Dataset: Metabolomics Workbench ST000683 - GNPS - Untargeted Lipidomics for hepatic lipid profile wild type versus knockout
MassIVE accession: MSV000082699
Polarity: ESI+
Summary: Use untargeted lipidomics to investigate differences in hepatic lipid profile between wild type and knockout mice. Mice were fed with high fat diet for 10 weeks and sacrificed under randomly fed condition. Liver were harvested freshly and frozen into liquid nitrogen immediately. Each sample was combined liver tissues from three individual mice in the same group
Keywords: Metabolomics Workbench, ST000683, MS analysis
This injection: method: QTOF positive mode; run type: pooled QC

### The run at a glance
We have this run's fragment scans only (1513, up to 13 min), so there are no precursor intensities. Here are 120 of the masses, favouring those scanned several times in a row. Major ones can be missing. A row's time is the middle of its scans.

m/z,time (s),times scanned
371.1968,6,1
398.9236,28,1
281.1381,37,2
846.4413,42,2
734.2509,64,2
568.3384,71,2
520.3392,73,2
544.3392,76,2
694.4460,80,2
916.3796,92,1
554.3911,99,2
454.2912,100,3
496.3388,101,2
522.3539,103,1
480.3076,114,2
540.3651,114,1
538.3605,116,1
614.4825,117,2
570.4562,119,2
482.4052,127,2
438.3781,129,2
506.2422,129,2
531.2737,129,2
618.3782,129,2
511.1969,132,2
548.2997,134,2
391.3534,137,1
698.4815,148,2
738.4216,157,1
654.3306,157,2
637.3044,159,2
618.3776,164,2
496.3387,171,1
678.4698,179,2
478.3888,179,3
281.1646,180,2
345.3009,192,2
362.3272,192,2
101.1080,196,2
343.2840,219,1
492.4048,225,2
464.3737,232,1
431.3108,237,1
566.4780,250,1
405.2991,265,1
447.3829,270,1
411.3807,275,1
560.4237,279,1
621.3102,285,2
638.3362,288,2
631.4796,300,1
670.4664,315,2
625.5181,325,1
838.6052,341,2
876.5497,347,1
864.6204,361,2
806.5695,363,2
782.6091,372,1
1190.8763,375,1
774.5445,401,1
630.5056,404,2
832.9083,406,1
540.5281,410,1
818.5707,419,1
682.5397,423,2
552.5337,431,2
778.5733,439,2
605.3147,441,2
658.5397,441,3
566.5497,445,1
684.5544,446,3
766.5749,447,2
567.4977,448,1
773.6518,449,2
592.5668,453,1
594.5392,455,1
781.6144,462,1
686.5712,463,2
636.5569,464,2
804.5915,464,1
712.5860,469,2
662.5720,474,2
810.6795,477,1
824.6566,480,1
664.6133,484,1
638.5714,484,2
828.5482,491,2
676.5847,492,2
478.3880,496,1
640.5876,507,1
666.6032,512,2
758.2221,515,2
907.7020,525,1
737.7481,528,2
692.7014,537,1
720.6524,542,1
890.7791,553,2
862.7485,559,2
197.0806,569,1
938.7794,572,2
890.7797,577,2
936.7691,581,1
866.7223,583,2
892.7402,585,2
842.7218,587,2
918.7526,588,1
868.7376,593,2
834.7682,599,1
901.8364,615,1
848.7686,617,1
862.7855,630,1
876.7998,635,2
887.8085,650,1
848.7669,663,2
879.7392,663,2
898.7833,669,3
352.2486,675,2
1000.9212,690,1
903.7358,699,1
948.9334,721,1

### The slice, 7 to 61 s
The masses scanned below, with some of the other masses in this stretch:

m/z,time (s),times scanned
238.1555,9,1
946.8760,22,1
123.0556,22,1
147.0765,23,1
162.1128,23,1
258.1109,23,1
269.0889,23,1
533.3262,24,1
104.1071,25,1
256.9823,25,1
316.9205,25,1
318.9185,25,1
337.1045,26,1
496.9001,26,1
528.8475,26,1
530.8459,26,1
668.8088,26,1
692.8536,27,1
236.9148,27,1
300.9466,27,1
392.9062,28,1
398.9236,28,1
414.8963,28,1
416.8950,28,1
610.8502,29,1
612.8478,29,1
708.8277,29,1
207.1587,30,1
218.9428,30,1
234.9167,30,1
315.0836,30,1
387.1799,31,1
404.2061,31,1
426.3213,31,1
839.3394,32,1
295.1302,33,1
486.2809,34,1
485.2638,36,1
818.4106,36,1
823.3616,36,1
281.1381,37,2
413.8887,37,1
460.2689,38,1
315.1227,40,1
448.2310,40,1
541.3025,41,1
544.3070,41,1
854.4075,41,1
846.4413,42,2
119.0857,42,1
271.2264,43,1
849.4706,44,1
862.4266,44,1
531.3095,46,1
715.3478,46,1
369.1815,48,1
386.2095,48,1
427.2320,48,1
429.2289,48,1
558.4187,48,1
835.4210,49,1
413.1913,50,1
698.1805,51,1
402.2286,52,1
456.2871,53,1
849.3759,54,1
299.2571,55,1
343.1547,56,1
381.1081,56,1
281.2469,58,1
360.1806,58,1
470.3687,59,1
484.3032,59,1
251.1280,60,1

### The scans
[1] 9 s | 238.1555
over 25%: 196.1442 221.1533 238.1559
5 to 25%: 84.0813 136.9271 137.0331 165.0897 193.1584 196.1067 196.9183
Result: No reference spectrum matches. Ranked ion formulas (unconfirmed): C12H20N3O2+, score 0.08. Neutral losses: C2H2O to 196.1442. Fragments with one fitting formula: 84.0813 C5H10N+. Possible markers: 84.0813 (lysine or pipecolate immonium).

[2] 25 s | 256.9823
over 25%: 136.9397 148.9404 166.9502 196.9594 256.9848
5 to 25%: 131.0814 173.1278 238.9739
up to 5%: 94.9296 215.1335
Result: Likely inorganic or metal-containing ion.

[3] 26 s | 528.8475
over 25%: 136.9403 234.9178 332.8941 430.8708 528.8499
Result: Likely inorganic or metal-containing ion.

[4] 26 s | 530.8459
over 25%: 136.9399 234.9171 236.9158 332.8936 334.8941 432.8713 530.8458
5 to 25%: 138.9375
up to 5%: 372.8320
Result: Likely inorganic or metal-containing ion.

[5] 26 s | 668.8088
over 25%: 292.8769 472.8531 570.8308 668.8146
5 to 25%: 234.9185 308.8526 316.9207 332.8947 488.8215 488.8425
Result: Likely inorganic or metal-containing ion.

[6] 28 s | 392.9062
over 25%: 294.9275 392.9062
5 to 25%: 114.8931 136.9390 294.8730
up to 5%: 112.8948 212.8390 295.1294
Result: Likely inorganic or metal-containing ion.

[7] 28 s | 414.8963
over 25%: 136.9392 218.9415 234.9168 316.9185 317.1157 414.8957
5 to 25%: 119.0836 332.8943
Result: Likely inorganic or metal-containing ion.

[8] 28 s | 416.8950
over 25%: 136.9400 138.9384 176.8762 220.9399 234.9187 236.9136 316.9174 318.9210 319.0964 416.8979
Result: Likely inorganic or metal-containing ion.

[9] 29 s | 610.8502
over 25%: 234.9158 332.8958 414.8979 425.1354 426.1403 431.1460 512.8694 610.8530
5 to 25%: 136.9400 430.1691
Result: Likely inorganic or metal-containing ion. This scan alone may not settle the call.

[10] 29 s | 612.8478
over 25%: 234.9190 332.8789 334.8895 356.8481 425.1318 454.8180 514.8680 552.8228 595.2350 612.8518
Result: Likely inorganic or metal-containing ion. This scan alone may not settle the call.

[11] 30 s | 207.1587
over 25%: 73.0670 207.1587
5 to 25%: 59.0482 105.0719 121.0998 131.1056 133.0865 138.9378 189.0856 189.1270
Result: Tentative composition C10H23O4+. This scan alone may not settle the call.

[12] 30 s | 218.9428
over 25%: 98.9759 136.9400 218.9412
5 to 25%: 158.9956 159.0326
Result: Likely inorganic or metal-containing ion.

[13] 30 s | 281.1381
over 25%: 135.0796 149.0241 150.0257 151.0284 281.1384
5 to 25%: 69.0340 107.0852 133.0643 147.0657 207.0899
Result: C15H21O5+; most likely C15H20O5 as [M+H]+. No structure assigned.
Peak formulas, by exact mass: 69.0340 = C4H5O+ | 107.0852 = C8H11+ | 133.0643 = C9H9O+ | 135.0796 = C9H11O+ | 147.0657 = C6H11O4+ | 149.0241 = C8H5O3+ | 281.1384 = precursor

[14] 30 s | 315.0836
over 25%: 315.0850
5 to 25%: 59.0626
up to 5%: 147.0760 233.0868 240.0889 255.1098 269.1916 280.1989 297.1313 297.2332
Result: Tentative composition C12H20KO7+. Another ion of the same compound would help confirm this.

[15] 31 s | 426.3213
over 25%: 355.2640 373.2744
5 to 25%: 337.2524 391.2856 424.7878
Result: Tentatively cholic acid, CC(CCC(=O)O)C1CCC2C3C(O)CC4CC(O)CCC4(C)C3CC(O)C12C (C24H40O5, [M+NH4]+). Likely class: Steroids and steroid derivatives.
Candidates for C24H40O5 [M+NH4]+, with the chance of each: cholic acid, CC(CCC(=O)O)C1CCC2C3C(O)CC4CC(O)CCC4(C)C3CC(O)C12C 64% | avicholic acid, CC(CCC(=O)O)C1C(O)CC2C3C(O)CC4CC(O)CCC4(C)C3CCC21C 4% | something else 32%
Peak formulas, by exact mass: 337.2524 = C24H33O+ | 355.2640 = C24H35O2+ | 373.2744 = C24H37O3+ | 391.2856 = C24H39O4+

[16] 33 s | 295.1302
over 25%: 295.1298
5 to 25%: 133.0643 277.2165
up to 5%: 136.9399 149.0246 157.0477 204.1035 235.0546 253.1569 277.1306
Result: Tentative composition C14H19N2O5+. This spectrum alone may not be enough to confirm it.

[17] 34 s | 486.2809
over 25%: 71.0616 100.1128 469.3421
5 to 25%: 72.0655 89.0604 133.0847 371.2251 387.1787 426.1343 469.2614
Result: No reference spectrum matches. No confident formula. Fragments with one fitting formula: 100.1128 C6H14N+, 89.0604 C4H9O2+, 71.0616 C3H7N2+.

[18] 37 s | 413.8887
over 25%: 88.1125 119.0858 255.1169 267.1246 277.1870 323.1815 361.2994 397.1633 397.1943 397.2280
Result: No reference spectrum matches. No confident formula. Fragments with one fitting formula: 119.0858 C9H11+, 88.1125 C5H14N+.

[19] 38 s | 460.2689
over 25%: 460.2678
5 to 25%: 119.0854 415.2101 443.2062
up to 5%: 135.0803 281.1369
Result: Tentative composition C26H38NO6+.
Peak formulas, by exact mass: 119.0854 = C9H11+ | 135.0803 = C9H11O+ | 281.1369 = C15H21O5+ | 415.2101 = C24H31O6+ | 460.2678 = precursor

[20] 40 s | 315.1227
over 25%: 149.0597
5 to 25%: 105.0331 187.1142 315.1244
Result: Tentatively Diethylene glycol dibenzoate, O=C(OCCOCCOC(=O)c1ccccc1)c1ccccc1 (C18H18O5, [M+H]+). This scan alone may not settle the call.
Candidates for C18H18O5 [M+H]+, with the chance of each: Diethylene glycol dibenzoate, O=C(OCCOCCOC(=O)c1ccccc1)c1ccccc1 61% | something else 39%
Peak formulas, by exact mass: 105.0331 = C7H5O+ | 149.0597 = C9H9O2+ | 315.1244 = precursor

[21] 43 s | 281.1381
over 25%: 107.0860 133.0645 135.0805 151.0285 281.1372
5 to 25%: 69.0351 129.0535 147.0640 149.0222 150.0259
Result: C15H21O5+; most likely C15H20O5 as [M+H]+. No structure assigned.
Peak formulas, by exact mass: 107.0860 = C8H11+ | 129.0535 = C6H9O3+ | 133.0645 = C9H9O+ | 135.0805 = C9H11O+ | 147.0640 = C6H11O4+ | 149.0222 = C8H5O3+ | 281.1372 = precursor

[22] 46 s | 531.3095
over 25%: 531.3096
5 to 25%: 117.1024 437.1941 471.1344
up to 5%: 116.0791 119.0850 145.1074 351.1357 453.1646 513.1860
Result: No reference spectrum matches. No confident formula. Fragments with one fitting formula: 145.1074 C5H13N4O+, 117.1024 C5H13N2O+.

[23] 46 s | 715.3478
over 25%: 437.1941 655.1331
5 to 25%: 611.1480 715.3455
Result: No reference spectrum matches. Ranked ion formulas (unconfirmed): C42H51O10+, score 0.08.

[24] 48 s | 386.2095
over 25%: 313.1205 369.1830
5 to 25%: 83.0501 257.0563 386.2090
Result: Tentative composition C19H33NO5P+.
Peak formulas, by exact mass: 83.0501 = C5H7O+ | 257.0563 = C11H14O5P+ | 313.1205 = C15H22O5P+ | 369.1830 = C19H30O5P+ | 386.2090 = precursor

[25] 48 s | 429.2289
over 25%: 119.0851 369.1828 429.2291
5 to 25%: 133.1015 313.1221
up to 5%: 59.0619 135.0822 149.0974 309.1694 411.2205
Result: Tentative composition C25H33O6+. This scan alone may not settle the call.
Candidates for C25H32O6 [M+H]+, with the chance of each: Cc1ccc(C2OC3COC(c4ccc(C(C)C)cc4)OC3C(C(O)CO)O2)cc1C 7% | Cc1ccc(C2OCC3OC(c4ccc(C(C)C)cc4)OC(C(O)CO)C3O2)cc1C 4% | something else 89%
Peak formulas, by exact mass: 119.0851 = C9H11+ | 133.1015 = C10H13+ | 149.0974 = C10H13O+ | 309.1694 = C17H25O5+ | 313.1221 = C22H17O2+ | 429.2291 = precursor

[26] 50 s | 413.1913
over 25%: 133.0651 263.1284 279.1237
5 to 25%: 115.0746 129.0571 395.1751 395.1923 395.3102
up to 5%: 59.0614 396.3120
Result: C24H29O6+; most likely C24H28O6 as [M+H]+. No structure assigned.
Peak formulas, by exact mass: 115.0746 = C6H11O2+ | 133.0651 = C9H9O+ | 263.1284 = C15H19O4+ | 279.1237 = C15H19O5+

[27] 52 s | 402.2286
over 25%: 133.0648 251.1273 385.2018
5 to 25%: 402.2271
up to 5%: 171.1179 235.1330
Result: Tentative composition C23H32NO5+.
Peak formulas, by exact mass: 133.0648 = C9H9O+ | 171.1179 = C13H15+ | 235.1330 = C14H19O3+ | 251.1273 = C14H19O4+ | 385.2018 = C23H29O5+ | 402.2271 = precursor

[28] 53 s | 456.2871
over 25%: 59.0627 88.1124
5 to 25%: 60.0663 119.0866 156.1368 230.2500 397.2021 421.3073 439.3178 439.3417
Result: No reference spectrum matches. No confident formula. Fragments with one fitting formula: 119.0866 C9H11+, 88.1124 C5H14N+.

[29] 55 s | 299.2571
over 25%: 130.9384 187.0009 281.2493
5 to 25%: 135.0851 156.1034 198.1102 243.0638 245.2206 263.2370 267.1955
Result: C18H35O3+; most likely C18H34O3 as [M+H]+. No structure assigned.

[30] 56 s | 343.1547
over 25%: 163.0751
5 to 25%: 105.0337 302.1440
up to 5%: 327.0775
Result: Tentatively Di(propylene glycol) dibenzoate, CC(COCC(C)OC(=O)c1ccccc1)OC(=O)c1ccccc1 (C20H22O5, [M+H]+). Likely class: Benzene and substituted derivatives.
Candidates for C20H22O5 [M+H]+, with the chance of each: Di(propylene glycol) dibenzoate, CC(COCC(C)OC(=O)c1ccccc1)OC(=O)c1ccccc1 68% | 2-(2-benzoyloxypropoxy)propyl benzoate, CC(COC(=O)c1ccccc1)OCC(C)OC(=O)c1ccccc1 9% | 3-(3-benzoyloxypropoxy)propyl benzoate, O=C(OCCCOCCCOC(=O)c1ccccc1)c1ccccc1 8% | 2-(1-benzoyloxypropan-2-yloxy)propyl benzoate, CC(COC(=O)c1ccccc1)OC(C)COC(=O)c1ccccc1 8% | something else 7%
Peak formulas, by exact mass: 105.0337 = C7H5O+ | 163.0751 = C10H11O2+

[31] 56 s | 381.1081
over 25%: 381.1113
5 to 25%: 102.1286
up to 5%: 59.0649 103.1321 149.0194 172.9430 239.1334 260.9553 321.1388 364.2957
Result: Appears at about the same time as scan 30, and together they fit one molecule, C20H22O5, as [M+H]+ there and [M+K]+ here. That would make the ion C20H22KO5+.

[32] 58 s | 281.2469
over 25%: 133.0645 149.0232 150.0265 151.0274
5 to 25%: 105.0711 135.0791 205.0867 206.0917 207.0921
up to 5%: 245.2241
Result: The ion is C18H33O2+. Another ion of the same compound would help confirm this. Some main peaks are unassigned, so the spectrum may be mixed.

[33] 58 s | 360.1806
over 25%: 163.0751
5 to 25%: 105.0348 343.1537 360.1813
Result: Elutes with scan 30, and the two masses fit one molecule, C20H22O5, as [M+H]+ there and [M+NH4]+ here. Tentatively Di(propylene glycol) dibenzoate, CC(COCC(C)OC(=O)c1ccccc1)OC(=O)c1ccccc1 or a related isomer (C20H22O5, [M+NH4]+).
Candidates for C20H22O5 [M+NH4]+, with the chance of each: Di(propylene glycol) dibenzoate, CC(COCC(C)OC(=O)c1ccccc1)OC(=O)c1ccccc1 40% | 3-(3-benzoyloxypropoxy)propyl benzoate, O=C(OCCCOCCCOC(=O)c1ccccc1)c1ccccc1 8% | 2-(2-benzoyloxypropoxy)propyl benzoate, CC(COC(=O)c1ccccc1)OCC(C)OC(=O)c1ccccc1 4% | 2-(1-benzoyloxypropan-2-yloxy)propyl benzoate, CC(COC(=O)c1ccccc1)OC(C)COC(=O)c1ccccc1 3% | something else 45%
Peak formulas, by exact mass: 105.0348 = C7H5O+ | 163.0751 = C10H11O2+ | 343.1537 = C20H23O5+ | 360.1813 = precursor

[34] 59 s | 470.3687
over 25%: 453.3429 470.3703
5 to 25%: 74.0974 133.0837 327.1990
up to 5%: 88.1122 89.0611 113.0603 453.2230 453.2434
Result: Tentative composition C23H52NO8+.
Candidates for C23H48O8 [M+NH4]+, with the chance of each: CCCCCCCCCOCCOCCOCCOCCOCCOCCOCCO 38% | something else 62%
Peak formulas, by exact mass: 89.0611 = C4H9O2+ | 113.0603 = C6H9O2+ | 327.1990 = C14H31O8+ | 453.3429 = C23H49O8+ | 470.3703 = precursor

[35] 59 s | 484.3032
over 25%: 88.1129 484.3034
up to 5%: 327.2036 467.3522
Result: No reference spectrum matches. Ranked ion formulas (unconfirmed): C29H42NO5+, score 0.16. Fragments with one fitting formula: 88.1129 C5H14N+.

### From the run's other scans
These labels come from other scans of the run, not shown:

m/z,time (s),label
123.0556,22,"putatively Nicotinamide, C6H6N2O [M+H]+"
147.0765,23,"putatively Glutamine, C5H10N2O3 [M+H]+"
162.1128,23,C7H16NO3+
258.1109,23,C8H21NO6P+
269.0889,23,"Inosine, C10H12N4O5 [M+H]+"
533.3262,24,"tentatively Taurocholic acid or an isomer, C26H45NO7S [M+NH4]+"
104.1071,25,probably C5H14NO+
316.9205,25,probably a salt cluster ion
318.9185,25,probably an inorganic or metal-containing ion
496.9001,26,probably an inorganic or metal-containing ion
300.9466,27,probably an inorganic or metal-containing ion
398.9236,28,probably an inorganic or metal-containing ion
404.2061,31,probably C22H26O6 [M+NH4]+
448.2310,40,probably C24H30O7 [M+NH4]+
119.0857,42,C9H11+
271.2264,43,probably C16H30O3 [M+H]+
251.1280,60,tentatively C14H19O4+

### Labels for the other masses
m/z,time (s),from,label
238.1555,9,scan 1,unknown
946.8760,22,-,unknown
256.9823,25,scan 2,probably an inorganic or metal-containing ion
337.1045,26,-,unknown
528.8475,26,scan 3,probably an inorganic or metal-containing ion
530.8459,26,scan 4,probably an inorganic or metal-containing ion
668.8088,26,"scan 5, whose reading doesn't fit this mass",unknown
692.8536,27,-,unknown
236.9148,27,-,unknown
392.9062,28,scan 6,probably an inorganic or metal-containing ion
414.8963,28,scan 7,probably an inorganic or metal-containing ion
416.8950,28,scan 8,probably an inorganic or metal-containing ion
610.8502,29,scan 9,probably an inorganic or metal-containing ion
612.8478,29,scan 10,probably an inorganic or metal-containing ion
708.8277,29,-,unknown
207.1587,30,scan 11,tentatively C10H23O4+
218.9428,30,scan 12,probably an inorganic or metal-containing ion
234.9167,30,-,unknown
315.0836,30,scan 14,tentatively C12H20KO7+
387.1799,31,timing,probably [M+H]+ of the molecule that gives 404.2061 (C22H26O6)
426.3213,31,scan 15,"tentatively cholic acid, C24H40O5 [M+NH4]+"
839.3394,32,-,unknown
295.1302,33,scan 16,tentatively C14H19N2O5+
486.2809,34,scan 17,unknown
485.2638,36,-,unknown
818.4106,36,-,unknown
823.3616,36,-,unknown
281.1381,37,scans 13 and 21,probably C15H20O5 [M+H]+
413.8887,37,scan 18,unknown
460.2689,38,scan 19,tentatively C26H38NO6+
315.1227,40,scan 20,"tentatively Diethylene glycol dibenzoate, C18H18O5 [M+H]+, usually a lab contaminant"
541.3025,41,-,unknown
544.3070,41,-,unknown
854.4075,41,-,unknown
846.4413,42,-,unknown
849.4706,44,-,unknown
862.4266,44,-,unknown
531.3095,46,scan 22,unknown
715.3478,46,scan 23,unknown
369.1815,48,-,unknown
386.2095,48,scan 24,tentatively C19H33NO5P+
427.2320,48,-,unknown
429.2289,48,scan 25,tentatively C25H33O6+
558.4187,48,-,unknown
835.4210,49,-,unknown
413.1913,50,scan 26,probably C24H28O6 [M+H]+
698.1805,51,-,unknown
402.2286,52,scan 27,tentatively C23H32NO5+
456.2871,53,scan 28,unknown
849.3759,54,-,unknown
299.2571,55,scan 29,probably C18H34O3 [M+H]+
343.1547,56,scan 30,"tentatively Di(propylene glycol) dibenzoate, C20H22O5 [M+H]+, usually a lab contaminant"
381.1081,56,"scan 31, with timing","probably [M+K]+ of the molecule that gives 343.1547 (tentatively Di(propylene glycol) dibenzoate), usually a lab contaminant"
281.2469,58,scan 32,probably C18H33O2+ (the spectrum may be mixed)
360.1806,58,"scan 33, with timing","probably [M+NH4]+ of the molecule that gives 343.1547 (tentatively Di(propylene glycol) dibenzoate), usually a lab contaminant"
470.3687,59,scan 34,tentatively C23H52NO8+
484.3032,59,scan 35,unknown

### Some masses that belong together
- At 31 s, 2 masses probably come from one molecule, C22H26O6: 404.2061 [M+NH4]+ and 387.1799 [M+H]+.
- At 56 s, 3 masses probably come from one molecule, tentatively Di(propylene glycol) dibenzoate (C20H22O5), usually a lab contaminant: 343.1547 [M+H]+, 360.1806 [M+NH4]+ and 381.1081 [M+K]+.